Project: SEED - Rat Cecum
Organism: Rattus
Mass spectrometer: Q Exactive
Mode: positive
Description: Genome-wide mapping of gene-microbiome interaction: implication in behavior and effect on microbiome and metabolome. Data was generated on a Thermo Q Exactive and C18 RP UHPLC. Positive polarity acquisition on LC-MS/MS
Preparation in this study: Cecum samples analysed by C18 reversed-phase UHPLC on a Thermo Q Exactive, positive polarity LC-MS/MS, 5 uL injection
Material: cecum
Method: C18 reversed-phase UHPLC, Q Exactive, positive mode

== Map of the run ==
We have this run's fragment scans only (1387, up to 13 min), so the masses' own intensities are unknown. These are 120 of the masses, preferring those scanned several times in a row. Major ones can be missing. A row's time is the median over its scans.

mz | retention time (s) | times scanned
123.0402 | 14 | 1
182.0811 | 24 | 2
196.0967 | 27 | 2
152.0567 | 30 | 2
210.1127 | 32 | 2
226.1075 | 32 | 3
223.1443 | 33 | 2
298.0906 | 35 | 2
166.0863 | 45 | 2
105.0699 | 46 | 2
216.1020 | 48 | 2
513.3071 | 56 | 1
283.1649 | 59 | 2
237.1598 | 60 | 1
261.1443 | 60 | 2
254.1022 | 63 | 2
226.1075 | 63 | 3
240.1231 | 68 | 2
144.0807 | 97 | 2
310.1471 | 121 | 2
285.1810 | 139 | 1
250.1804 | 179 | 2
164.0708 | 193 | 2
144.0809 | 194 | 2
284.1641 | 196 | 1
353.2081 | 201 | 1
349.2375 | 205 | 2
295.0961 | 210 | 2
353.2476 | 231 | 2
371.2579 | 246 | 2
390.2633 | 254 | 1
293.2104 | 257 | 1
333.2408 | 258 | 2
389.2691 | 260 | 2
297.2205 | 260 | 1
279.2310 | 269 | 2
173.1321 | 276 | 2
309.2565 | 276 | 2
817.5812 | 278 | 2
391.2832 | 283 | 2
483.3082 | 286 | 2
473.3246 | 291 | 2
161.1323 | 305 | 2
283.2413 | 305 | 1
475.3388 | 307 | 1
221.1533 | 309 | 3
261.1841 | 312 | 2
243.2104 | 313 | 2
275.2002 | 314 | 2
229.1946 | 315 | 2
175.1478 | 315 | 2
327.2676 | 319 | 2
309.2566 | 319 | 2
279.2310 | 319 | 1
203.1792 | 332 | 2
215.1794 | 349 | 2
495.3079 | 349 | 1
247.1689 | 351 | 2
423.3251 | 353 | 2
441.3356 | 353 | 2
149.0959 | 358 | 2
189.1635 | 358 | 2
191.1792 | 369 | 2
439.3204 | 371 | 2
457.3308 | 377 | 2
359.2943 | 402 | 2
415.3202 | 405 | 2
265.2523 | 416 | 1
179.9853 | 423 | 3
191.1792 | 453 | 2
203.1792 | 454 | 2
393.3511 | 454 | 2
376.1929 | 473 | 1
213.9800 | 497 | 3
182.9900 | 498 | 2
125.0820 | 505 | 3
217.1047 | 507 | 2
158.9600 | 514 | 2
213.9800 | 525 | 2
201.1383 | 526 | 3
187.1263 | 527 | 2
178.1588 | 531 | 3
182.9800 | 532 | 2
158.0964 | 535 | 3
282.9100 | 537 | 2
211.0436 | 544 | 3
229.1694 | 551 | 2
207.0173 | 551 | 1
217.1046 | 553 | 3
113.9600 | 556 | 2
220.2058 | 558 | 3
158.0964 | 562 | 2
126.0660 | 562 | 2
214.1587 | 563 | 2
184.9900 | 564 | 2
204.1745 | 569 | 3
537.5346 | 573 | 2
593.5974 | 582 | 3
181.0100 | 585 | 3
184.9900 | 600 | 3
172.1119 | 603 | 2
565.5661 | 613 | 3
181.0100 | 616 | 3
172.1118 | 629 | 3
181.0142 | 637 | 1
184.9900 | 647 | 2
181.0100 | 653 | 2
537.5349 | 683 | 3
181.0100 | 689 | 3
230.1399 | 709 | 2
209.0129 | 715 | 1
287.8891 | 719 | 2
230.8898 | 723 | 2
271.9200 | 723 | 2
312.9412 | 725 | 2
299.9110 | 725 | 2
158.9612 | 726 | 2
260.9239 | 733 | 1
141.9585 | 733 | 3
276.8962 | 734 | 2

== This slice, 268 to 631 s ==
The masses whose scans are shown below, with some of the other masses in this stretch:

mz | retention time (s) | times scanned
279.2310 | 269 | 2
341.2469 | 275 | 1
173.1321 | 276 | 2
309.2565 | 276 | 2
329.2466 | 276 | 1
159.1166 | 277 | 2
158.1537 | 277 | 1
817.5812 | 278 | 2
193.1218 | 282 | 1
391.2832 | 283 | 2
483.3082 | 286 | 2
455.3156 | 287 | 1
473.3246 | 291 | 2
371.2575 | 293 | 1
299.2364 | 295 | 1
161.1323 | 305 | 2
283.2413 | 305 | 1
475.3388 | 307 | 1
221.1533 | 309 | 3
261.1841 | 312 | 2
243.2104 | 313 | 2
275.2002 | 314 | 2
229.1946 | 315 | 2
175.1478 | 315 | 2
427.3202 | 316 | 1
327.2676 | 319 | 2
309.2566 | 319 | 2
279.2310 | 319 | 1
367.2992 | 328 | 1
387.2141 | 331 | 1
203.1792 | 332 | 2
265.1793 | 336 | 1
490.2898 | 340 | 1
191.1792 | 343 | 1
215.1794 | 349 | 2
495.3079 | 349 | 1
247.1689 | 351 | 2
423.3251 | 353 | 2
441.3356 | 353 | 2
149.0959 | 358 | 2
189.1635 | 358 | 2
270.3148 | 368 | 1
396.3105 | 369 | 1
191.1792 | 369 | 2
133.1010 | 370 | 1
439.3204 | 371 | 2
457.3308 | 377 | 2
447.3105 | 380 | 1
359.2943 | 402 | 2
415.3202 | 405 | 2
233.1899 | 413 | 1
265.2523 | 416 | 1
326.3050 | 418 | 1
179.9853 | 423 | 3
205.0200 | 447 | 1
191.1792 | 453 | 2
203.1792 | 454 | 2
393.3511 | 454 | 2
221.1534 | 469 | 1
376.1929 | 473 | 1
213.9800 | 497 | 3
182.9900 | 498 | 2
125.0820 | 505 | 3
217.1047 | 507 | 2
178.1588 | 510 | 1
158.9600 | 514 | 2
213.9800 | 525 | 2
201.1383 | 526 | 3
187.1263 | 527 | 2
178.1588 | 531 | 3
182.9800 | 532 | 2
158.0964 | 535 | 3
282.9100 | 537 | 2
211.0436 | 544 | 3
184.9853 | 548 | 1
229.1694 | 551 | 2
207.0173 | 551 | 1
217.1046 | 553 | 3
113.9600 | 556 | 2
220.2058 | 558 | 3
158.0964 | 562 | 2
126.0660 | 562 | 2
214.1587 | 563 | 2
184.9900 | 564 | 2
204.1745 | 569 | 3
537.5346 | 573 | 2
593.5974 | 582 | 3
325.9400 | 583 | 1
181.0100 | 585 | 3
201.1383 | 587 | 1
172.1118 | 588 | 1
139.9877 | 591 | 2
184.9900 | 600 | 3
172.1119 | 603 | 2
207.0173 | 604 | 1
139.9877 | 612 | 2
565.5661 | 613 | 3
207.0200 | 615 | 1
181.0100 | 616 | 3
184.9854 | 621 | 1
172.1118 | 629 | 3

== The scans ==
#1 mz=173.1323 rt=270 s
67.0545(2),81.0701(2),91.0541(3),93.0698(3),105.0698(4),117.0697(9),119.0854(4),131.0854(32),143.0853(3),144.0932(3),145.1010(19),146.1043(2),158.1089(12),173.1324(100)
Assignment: The ion is C13H17+. (p = 1.00).
Peak formulas, by exact mass: 173.1324: C13H17+ precursor | 158.1089: C12H14+• | 145.1010: C11H13+ (loss of C2H4) | 143.0853: C11H11+ (loss of C2H6) | 131.0854: C10H11+ (loss of C3H6) | 119.0854: C9H11+ (loss of C4H6) | 117.0697: C9H9+ (loss of C4H8) | 105.0698: C8H9+ (loss of C5H8) | 93.0698: C7H9+ (loss of C6H8) | 91.0541: C7H7+ (loss of C6H10) | 81.0701: C6H9+ (loss of C7H8) | 67.0545: C5H7+ (loss of C8H10)

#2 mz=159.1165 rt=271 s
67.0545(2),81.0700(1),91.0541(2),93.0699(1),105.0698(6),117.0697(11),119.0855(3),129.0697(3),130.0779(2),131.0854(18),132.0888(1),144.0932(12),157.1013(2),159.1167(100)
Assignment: The ion is C12H15+. (p = 1.00).
Peak formulas, by exact mass: 159.1167: C12H15+ precursor | 144.0932: C11H12+• | 131.0854: C10H11+ (loss of C2H4) | 130.0779: C10H10+• | 129.0697: C10H9+ (loss of C2H6) | 119.0855: C9H11+ (loss of C3H4) | 117.0697: C9H9+ (loss of C3H6) | 105.0698: C8H9+ (loss of C4H6) | 93.0699: C7H9+ (loss of C5H6) | 91.0541: C7H7+ (loss of C5H8) | 81.0700: C6H9+ (loss of C6H6) | 67.0545: C5H7+ (loss of C7H8)

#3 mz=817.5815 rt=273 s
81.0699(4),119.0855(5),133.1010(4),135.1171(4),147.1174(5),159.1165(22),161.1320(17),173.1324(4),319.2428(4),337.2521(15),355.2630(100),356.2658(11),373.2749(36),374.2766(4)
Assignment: The ion is C48H81O10+. (p = 1.00).
Peak formulas, by exact mass: 373.2749: C24H37O3+ | 355.2630: C24H35O2+ | 337.2521: C24H33O+ | 173.1324: C13H17+ | 161.1320: C12H17+ | 159.1165: C12H15+ | 147.1174: C11H15+ | 119.0855: C9H11+

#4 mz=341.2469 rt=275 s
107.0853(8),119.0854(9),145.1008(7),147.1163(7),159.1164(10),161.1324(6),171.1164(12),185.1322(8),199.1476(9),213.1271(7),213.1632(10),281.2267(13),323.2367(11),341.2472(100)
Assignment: C23H33O2+; most likely C23H36O4 as [M+H-2H2O]+. No structure assigned. (p = 0.85).
Peak formulas, by exact mass: 341.2472: C23H33O2+ precursor | 323.2367: C23H31O+ (loss of H2O) | 281.2267: C21H29+ (loss of C2H4O2) | 213.1632: C16H21+ (loss of C7H12O2) | 213.1271: C15H17O+ (loss of C8H16O) | 199.1476: C15H19+ (loss of C8H14O2) | 185.1322: C14H17+ (loss of C9H16O2) | 171.1164: C13H15+ (loss of C10H18O2) | 161.1324: C12H17+ (loss of C11H16O2) | 159.1164: C12H15+ (loss of C11H18O2) | 147.1163: C11H15+ (loss of C12H18O2) | 145.1008: C11H13+ (loss of C12H20O2) | 119.0854: C9H11+ | 107.0853: C8H11+
Ranked candidates for C23H36O4 [M+H-2H2O]+: CC(CC(=O)O)C1CCC2C3C=CC4CC(O)CCC4(C)C3CC(O)C12C (0.08) | CC(CC(=O)O)C1C=CC2C3C(O)CC4CC(O)CCC4(C)C3CCC12C (in silico) (0.03) | none of these (0.89)

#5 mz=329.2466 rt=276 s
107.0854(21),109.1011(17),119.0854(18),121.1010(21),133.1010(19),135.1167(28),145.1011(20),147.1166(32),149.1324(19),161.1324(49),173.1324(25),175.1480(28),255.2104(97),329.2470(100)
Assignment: Level 3: related to the [M+H-H2O]+ ion of Androsterone, CC12CCC3C(CCC4CC(O)CCC43C)C1CCC2=O, with +C3H4O (+56.0262 Da). Ion formula C22H33O2+. The formula is firmer than the structure.
Peak formulas, by exact mass: 329.2470: C22H33O2+ precursor | 255.2104: C19H27+ (loss of C3H6O2) | 175.1480: C13H19+ (loss of C9H14O2) | 173.1324: C13H17+ (loss of C9H16O2) | 161.1324: C12H17+ (loss of C10H16O2) | 149.1324: C11H17+ (loss of C11H16O2) | 147.1166: C11H15+ (loss of C11H18O2) | 145.1011: C11H13+ (loss of C11H20O2) | 135.1167: C10H15+ (loss of C12H18O2) | 133.1010: C10H13+ (loss of C12H20O2) | 121.1010: C9H13+ | 119.0854: C9H11+ | 109.1011: C8H13+ | 107.0854: C8H11+

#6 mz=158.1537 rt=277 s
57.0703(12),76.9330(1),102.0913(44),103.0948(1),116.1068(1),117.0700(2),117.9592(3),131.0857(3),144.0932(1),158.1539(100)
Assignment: C9H20NO+; most likely C9H19NO as [M+H]+. No structure assigned. (p = 0.98).
Peak formulas, by exact mass: 158.1539: C9H20NO+ precursor | 102.0913: C5H12NO+ (loss of C4H8) | 57.0703: C4H9+ (loss of C5H11NO)

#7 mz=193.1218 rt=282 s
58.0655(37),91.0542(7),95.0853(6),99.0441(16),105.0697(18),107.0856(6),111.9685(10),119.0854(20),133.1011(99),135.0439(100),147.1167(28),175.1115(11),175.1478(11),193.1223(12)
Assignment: The ion is C12H17O2+. (p = 1.00).
Peak formulas, by exact mass: 193.1223: C12H17O2+ precursor | 175.1115: C12H15O+ (loss of H2O) | 147.1167: C11H15+ (loss of CH2O2) | 135.0439: C8H7O2+ (loss of C4H10) | 133.1011: C10H13+ (loss of C2H4O2) | 119.0854: C9H11+ (loss of C3H6O2) | 107.0856: C8H11+ (loss of C4H6O2) | 105.0697: C8H9+ (loss of C4H8O2) | 99.0441: C5H7O2+ (loss of C7H10) | 95.0853: C7H11+ (loss of C5H6O2) | 91.0542: C7H7+ (loss of C5H10O2)
Ranked candidates for C12H16O2 [M+H]+: CC(=O)OC1CC2CC1C1CC=CC21 (0.21) | C=C(C)C1C=CC2(C)OC(=O)CC2C1 (0.06) | none of these (0.73)

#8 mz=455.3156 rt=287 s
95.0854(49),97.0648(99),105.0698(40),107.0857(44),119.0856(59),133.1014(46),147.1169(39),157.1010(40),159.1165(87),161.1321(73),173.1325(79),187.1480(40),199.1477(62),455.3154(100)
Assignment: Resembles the [M+H-H2O]+ spectrum of enoxolone (CC1(C(=O)O)CCC2(C)CCC3(C)C(=CC(=O)C4C5(C)CCC(O)C(C)(C)C5CCC43C)C2C1, m/z 453.3363); the precursor differs by +O -CH2. That gives C29H43O4+. The link is tentative.
Peak formulas, by exact mass: 455.3154: C29H43O4+ precursor | 199.1477: C15H19+ | 187.1480: C14H19+ | 173.1325: C13H17+ | 161.1321: C12H17+ | 159.1165: C12H15+ | 157.1010: C12H13+ | 147.1169: C11H15+ | 133.1014: C10H13+ | 119.0856: C9H11+ | 107.0857: C8H11+ | 105.0698: C8H9+ | 97.0648: C6H9O+ | 95.0854: C7H11+

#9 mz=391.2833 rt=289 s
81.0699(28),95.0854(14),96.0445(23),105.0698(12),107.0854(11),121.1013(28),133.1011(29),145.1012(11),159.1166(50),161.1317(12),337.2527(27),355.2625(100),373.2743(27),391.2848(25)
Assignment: The ion is C24H39O4+. (p = 1.00).
Peak formulas, by exact mass: 391.2848: C24H39O4+ precursor | 373.2743: C24H37O3+ (loss of H2O) | 355.2625: C24H35O2+ (loss of 2 H2O) | 337.2527: C24H33O+ (loss of 3 H2O) | 161.1317: C12H17+ | 159.1166: C12H15+ | 145.1012: C11H13+ | 133.1011: C10H13+ | 121.1013: C9H13+ | 107.0854: C8H11+ | 105.0698: C8H9+ | 95.0854: C7H11+ | 81.0699: C6H9+

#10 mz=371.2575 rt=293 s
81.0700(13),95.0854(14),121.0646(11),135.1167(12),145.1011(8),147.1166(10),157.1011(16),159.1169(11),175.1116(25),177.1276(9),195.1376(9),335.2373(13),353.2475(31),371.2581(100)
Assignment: The ion is C24H35O3+. (p = 1.00).
Peak formulas, by exact mass: 371.2581: C24H35O3+ precursor | 353.2475: C24H33O2+ (loss of H2O) | 335.2373: C24H31O+ (loss of 2 H2O) | 195.1376: C12H19O2+ (loss of C12H16O) | 177.1276: C12H17O+ (loss of C12H18O2) | 175.1116: C12H15O+ (loss of C12H20O2) | 159.1169: C12H15+ | 157.1011: C12H13+ | 147.1166: C11H15+ | 145.1011: C11H13+ | 135.1167: C10H15+ | 121.0646: C8H9O+ | 95.0854: C7H11+ | 81.0700: C6H9+

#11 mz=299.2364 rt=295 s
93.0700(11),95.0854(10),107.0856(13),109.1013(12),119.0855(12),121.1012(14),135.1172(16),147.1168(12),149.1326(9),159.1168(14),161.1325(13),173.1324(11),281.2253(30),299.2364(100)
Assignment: The ion is C21H31O+. (p = 1.00).
Peak formulas, by exact mass: 299.2364: C21H31O+ precursor | 281.2253: C21H29+ (loss of H2O) | 173.1324: C13H17+ (loss of C8H14O) | 161.1325: C12H17+ (loss of C9H14O) | 159.1168: C12H15+ (loss of C9H16O) | 149.1326: C11H17+ (loss of C10H14O) | 147.1168: C11H15+ (loss of C10H16O) | 135.1172: C10H15+ (loss of C11H16O) | 121.1012: C9H13+ (loss of C12H18O) | 119.0855: C9H11+ (loss of C12H20O) | 109.1013: C8H13+ (loss of C13H18O) | 107.0856: C8H11+ (loss of C13H20O) | 95.0854: C7H11+ | 93.0700: C7H9+

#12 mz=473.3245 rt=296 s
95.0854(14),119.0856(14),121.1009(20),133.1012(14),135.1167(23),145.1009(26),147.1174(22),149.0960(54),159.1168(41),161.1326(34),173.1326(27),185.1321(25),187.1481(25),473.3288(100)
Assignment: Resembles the [M+H-H2O]+ spectrum of Asiatic Acid (CC1CCC2(C(=O)O)CCC3(C)C(=CCC4C5(C)CC(O)C(O)C(C)(CO)C5CCC43C)C2C1C, m/z 471.3469); the precursor differs by +O -CH2. Ion formula C29H45O5+. The formula is firmer than the structure.
Peak formulas, by exact mass: 473.3288: C29H45O5+ precursor | 187.1481: C14H19+ | 173.1326: C13H17+ | 161.1326: C12H17+ | 159.1168: C12H15+ | 149.0960: C10H13O+ | 147.1174: C11H15+ | 145.1009: C11H13+ | 135.1167: C10H15+ | 133.1012: C10H13+ | 121.1009: C9H13+ | 119.0856: C9H11+ | 95.0854: C7H11+

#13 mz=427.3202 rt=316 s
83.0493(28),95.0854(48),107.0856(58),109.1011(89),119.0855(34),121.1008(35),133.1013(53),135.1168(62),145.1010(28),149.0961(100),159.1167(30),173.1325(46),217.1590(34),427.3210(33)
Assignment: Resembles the [M+H]+ spectrum of Enoxolone (CC1(C(=O)O)CCC2(C)CCC3(C)C(=C2C1)CC(=O)C1C2(C)CCC(O)C(C)(C)C2CCC13C, m/z 471.3469); the precursor differs by -C2H4O. That gives C28H42O3 ([M+H]+). Treat the relationship as a lead only.
Peak formulas, by exact mass: 427.3210: C28H43O3+ precursor | 217.1590: C15H21O+ | 173.1325: C13H17+ | 159.1167: C12H15+ | 149.0961: C10H13O+ | 145.1010: C11H13+ | 135.1168: C10H15+ | 133.1013: C10H13+ | 121.1008: C9H13+ | 119.0855: C9H11+ | 109.1011: C8H13+ | 107.0856: C8H11+ | 95.0854: C7H11+ | 83.0493: C5H7O+

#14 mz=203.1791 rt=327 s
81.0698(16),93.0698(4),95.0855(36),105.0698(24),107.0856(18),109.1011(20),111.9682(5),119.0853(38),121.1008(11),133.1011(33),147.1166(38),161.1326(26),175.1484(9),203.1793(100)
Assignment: The ion is C15H23+. (p = 1.00).
Peak formulas, by exact mass: 203.1793: C15H23+ precursor | 175.1484: C13H19+ (loss of C2H4) | 161.1326: C12H17+ (loss of C3H6) | 147.1166: C11H15+ (loss of C4H8) | 133.1011: C10H13+ (loss of C5H10) | 121.1008: C9H13+ (loss of C6H10) | 119.0853: C9H11+ (loss of C6H12) | 109.1011: C8H13+ (loss of C7H10) | 107.0856: C8H11+ (loss of C7H12) | 105.0698: C8H9+ (loss of C7H14) | 95.0855: C7H11+ (loss of C8H12) | 93.0698: C7H9+ (loss of C8H14) | 81.0698: C6H9+ (loss of C9H14)

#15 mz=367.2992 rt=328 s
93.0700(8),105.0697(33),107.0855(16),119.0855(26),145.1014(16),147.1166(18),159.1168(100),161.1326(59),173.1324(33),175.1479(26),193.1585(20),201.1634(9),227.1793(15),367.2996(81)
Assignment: The ion is C26H39O+. (p = 0.94).
Peak formulas, by exact mass: 367.2996: C26H39O+ precursor | 227.1793: C17H23+ (loss of C9H16O) | 201.1634: C15H21+ (loss of C11H18O) | 193.1585: C13H21O+ (loss of C13H18) | 175.1479: C13H19+ (loss of C13H20O) | 173.1324: C13H17+ (loss of C13H22O) | 161.1326: C12H17+ | 159.1168: C12H15+ | 147.1166: C11H15+ | 145.1014: C11H13+ | 119.0855: C9H11+ | 107.0855: C8H11+ | 105.0697: C8H9+ | 93.0700: C7H9+

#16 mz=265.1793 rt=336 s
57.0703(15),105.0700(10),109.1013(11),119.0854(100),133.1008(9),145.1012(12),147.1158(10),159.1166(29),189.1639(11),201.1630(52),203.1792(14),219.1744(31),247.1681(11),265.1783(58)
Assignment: The ion is C16H25O3+. (p = 0.99).
Peak formulas, by exact mass: 265.1783: C16H25O3+ precursor | 247.1681: C16H23O2+ (loss of H2O) | 219.1744: C15H23O+ (loss of CH2O2) | 203.1792: C15H23+ (loss of CH2O3) | 201.1630: C15H21+ (loss of CH2O2 + H2O) | 189.1639: C14H21+ (loss of C2H4O3) | 159.1166: C12H15+ (loss of C4H10O3) | 147.1158: C11H15+ (loss of C5H10O3) | 145.1012: C11H13+ (loss of C5H12O3) | 133.1008: C10H13+ (loss of C6H12O3) | 119.0854: C9H11+ (loss of C7H14O3) | 109.1013: C8H13+ (loss of C8H12O3) | 105.0700: C8H9+ (loss of C8H16O3) | 57.0703: C4H9+

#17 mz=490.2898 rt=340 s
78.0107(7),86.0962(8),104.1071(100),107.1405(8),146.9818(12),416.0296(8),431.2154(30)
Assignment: [M+Na]+ of LPC 14:0, C22H46NO7P. (p = 0.98).
Peak formulas, by exact mass: 431.2154: C19H37NaO7P+ (loss of C3H9N) | 146.9818: C2H5NaO4P+ | 104.1071: C5H14NO+ | 86.0962: C5H12N+

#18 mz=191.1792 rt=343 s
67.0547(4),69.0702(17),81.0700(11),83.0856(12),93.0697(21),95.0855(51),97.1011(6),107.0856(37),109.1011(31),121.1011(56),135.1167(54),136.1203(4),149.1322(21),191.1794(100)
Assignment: The ion is C14H23+. (p = 1.00).
Peak formulas, by exact mass: 191.1794: C14H23+ precursor | 149.1322: C11H17+ (loss of C3H6) | 135.1167: C10H15+ (loss of C4H8) | 121.1011: C9H13+ (loss of C5H10) | 109.1011: C8H13+ (loss of C6H10) | 107.0856: C8H11+ (loss of C6H12) | 97.1011: C7H13+ (loss of C7H10) | 95.0855: C7H11+ (loss of C7H12) | 93.0697: C7H9+ (loss of C7H14) | 83.0856: C6H11+ (loss of C8H12) | 81.0700: C6H9+ (loss of C8H14) | 69.0702: C5H9+ (loss of C9H14) | 67.0547: C5H7+ (loss of C9H16)

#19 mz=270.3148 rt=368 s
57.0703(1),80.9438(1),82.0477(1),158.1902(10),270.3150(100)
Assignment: The ion is C18H40N+. (p = 1.00).
Peak formulas, by exact mass: 270.3150: C18H40N+ precursor | 158.1902: C10H24N+ (loss of C8H16) | 57.0703: C4H9+

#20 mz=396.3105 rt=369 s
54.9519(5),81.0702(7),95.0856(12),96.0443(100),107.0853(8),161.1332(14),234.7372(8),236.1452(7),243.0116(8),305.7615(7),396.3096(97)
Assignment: The ion is C23H42NO4+. (p = 0.95).
Peak formulas, by exact mass: 396.3096: C23H42NO4+ precursor | 161.1332: C12H17+ | 107.0853: C8H11+ | 96.0443: C5H6NO+ | 95.0856: C7H11+ | 81.0702: C6H9+

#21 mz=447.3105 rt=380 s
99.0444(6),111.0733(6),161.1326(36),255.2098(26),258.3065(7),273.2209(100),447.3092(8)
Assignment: C27H43O5+; most likely C27H42O5 as [M+H]+. No structure assigned. (p = 0.93).
Peak formulas, by exact mass: 447.3092: C27H43O5+ precursor | 273.2209: C19H29O+ (loss of C8H14O4) | 255.2098: C19H27+ (loss of C8H16O5) | 161.1326: C12H17+ | 99.0444: C5H7O2+

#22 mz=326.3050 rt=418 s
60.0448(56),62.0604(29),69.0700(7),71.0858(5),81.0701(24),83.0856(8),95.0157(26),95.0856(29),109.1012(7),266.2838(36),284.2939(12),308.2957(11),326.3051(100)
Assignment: NAE 18:1, C20H39NO2, [M+H]+; N-acylethanolamine by its class-specific fragments. The chain is known only by its carbons and double bonds.
Peak formulas, by exact mass: 326.3051: C20H40NO2+ precursor | 308.2957: C20H38NO+ (loss of H2O) | 284.2939: C18H38NO+ (loss of C2H2O) | 266.2838: C18H36N+ (loss of C2H4O2) | 109.1012: C8H13+ | 95.0856: C7H11+ | 83.0856: C6H11+ | 81.0701: C6H9+ | 71.0858: C5H11+ | 69.0700: C5H9+ | 62.0604: C2H8NO+ | 60.0448: C2H6NO+

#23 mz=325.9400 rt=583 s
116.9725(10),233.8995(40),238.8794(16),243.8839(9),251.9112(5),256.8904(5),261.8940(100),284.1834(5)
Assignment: Reads as inorganic or metal-containing ion. (p = 0.80)

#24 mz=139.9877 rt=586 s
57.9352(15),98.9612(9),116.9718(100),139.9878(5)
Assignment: Reads as inorganic or metal-containing ion. (p = 0.80)

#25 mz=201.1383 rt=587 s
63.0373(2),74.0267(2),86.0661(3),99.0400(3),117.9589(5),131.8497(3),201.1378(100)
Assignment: Ion formula probably C13H17N2+. This scan alone may not settle the call.

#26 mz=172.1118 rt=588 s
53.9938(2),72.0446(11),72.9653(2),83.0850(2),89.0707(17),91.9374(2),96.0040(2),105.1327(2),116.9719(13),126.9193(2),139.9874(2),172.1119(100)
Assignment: No formula scored well. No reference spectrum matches.

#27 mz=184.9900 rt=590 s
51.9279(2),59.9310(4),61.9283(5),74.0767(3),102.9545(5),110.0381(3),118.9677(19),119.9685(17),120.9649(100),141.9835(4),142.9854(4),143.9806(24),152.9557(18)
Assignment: Reads as inorganic or metal-containing ion. (p = 0.80)

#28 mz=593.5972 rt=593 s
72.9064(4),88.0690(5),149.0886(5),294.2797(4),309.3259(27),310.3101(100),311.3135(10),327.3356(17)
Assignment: Likely CCCCCCCCCCCCCCCCCC(=O)NCCNC(=O)CCCCCCCCCCCCCCCCC or a close isomer (C38H76N2O2, [M+H]+). (p = 0.75). Class: Fatty Acyls.
Peak formulas, by exact mass: 327.3356: C20H43N2O+ | 310.3101: C20H40NO+ | 309.3259: C20H41N2+ | 294.2797: C19H36NO+

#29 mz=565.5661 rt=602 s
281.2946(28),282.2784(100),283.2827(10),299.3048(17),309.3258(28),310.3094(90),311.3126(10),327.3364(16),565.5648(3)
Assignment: Likely N-[2-(hexadecanoylamino)ethyl]octadecanamide, CCCCCCCCCCCCCCCCCC(=O)NCCNC(=O)CCCCCCCCCCCCCCC or a close isomer (C36H72N2O2, [M+H]+). (p = 0.73).
Peak formulas, by exact mass: 565.5648: C36H73N2O2+ precursor | 327.3364: C20H43N2O+ | 310.3094: C20H40NO+ | 309.3258: C20H41N2+ | 299.3048: C18H39N2O+ | 282.2784: C18H36NO+ | 281.2946: C18H37N2+

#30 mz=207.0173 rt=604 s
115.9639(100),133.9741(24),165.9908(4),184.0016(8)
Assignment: Reads as inorganic or metal-containing ion. (p = 0.80)

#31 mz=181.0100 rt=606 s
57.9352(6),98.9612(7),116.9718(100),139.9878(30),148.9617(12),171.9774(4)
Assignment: Reads as inorganic or metal-containing ion. (p = 0.80)

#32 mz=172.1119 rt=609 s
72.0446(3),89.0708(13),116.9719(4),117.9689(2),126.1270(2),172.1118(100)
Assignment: Ion formula probably C12H14N+. This scan alone may not settle the call.

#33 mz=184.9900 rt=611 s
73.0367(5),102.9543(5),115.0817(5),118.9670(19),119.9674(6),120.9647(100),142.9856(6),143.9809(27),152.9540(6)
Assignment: Reads as inorganic or metal-containing ion. (p = 0.80)

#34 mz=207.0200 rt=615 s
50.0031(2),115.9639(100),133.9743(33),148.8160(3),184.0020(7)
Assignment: Reads as inorganic or metal-containing ion. This scan alone may not settle the call. (p = 0.78)

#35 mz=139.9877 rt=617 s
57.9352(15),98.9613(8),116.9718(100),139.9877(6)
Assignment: Reads as inorganic or metal-containing ion. (p = 0.80)

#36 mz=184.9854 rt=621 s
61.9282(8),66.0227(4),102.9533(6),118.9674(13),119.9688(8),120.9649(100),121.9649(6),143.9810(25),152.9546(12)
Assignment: Reads as inorganic or metal-containing ion. (p = 0.80)

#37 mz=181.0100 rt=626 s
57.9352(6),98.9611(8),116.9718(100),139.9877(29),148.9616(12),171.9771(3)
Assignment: Reads as inorganic or metal-containing ion. (p = 0.80)

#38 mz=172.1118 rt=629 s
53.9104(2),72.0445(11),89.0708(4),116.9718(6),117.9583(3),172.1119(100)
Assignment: Ion formula probably C12H14N+. This scan alone may not settle the call.

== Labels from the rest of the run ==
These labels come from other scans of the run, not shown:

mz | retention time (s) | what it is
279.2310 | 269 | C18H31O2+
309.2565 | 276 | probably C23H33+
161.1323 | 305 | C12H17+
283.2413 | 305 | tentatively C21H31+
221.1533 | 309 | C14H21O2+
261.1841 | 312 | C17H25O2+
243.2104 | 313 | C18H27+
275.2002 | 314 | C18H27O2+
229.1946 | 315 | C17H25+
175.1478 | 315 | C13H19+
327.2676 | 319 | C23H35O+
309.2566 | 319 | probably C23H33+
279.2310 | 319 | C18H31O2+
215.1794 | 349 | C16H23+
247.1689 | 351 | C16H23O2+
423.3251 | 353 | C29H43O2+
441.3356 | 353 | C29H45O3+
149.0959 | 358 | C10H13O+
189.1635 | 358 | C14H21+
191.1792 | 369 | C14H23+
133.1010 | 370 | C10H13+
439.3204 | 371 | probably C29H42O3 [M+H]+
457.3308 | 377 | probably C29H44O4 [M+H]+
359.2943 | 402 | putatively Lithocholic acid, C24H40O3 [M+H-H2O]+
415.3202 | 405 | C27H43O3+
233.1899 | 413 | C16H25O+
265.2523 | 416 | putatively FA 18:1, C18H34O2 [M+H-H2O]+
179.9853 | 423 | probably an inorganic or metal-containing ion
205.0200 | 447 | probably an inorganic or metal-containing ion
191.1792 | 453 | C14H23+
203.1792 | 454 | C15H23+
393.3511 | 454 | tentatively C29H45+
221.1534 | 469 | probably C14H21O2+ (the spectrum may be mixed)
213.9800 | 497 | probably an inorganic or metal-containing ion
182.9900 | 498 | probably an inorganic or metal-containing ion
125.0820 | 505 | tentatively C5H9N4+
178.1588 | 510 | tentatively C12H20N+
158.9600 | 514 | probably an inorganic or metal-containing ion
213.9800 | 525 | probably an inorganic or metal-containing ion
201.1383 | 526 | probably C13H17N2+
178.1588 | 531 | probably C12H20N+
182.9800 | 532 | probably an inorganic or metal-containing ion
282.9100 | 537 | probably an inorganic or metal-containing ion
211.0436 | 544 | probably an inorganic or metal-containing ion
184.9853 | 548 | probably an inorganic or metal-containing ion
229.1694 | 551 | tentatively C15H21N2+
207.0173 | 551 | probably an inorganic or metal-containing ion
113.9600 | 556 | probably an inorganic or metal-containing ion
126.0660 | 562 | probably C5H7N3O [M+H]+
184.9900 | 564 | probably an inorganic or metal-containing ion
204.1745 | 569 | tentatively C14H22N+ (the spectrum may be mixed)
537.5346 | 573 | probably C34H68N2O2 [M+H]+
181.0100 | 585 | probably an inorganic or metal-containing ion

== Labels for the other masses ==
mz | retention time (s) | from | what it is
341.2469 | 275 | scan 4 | probably C23H36O4 [M+H-2H2O]+
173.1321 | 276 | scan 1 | C13H17+
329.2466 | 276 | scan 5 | C22H33O2+
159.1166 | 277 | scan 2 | C12H15+
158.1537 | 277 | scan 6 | probably C9H19NO [M+H]+
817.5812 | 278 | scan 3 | C48H81O10+
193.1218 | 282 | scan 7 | C12H17O2+
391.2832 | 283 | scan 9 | C24H39O4+
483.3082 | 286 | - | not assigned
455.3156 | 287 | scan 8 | C29H43O4+
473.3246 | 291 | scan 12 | C29H45O5+
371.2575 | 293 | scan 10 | C24H35O3+
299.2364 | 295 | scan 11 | C21H31O+
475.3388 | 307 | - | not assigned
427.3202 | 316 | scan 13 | probably C28H42O3 [M+H]+
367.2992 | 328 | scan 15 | C26H39O+
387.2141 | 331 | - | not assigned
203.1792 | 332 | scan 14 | C15H23+
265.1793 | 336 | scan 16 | C16H25O3+
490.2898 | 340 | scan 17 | LPC 14:0, C22H46NO7P [M+Na]+
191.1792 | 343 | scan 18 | C14H23+
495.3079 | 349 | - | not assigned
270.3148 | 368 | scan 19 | C18H40N+
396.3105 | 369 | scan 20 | C23H42NO4+
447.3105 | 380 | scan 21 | probably C27H42O5 [M+H]+
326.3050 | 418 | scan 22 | NAE 18:1, C20H39NO2 [M+H]+
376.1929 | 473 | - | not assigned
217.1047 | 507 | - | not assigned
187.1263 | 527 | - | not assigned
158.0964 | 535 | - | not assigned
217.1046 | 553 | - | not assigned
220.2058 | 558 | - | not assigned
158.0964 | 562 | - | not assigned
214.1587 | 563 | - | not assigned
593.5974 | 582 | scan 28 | likely CCCCCCCCCCCCCCCCCC(=O)NCCNC(=O)CCCCCCCCCCCCCCCCC or an isomer, C38H76N2O2 [M+H]+, usually a lab contaminant
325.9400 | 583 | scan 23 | probably an inorganic or metal-containing ion
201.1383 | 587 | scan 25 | tentatively C13H17N2+
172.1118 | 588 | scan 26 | not assigned
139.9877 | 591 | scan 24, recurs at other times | probably an inorganic or metal-containing ion (perhaps background, or a peak's tail)
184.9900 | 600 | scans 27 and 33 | probably an inorganic or metal-containing ion
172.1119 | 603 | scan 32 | tentatively C12H14N+
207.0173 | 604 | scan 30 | probably an inorganic or metal-containing ion
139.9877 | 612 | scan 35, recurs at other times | probably an inorganic or metal-containing ion (perhaps background, or a peak's tail)
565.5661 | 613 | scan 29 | likely N-[2-(hexadecanoylamino)ethyl]octadecanamide or an isomer, C36H72N2O2 [M+H]+, usually a lab contaminant
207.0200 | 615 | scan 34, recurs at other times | probably an inorganic or metal-containing ion (perhaps background, or a peak's tail)
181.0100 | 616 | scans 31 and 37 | probably an inorganic or metal-containing ion
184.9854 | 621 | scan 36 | probably an inorganic or metal-containing ion
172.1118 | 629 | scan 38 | tentatively C12H14N+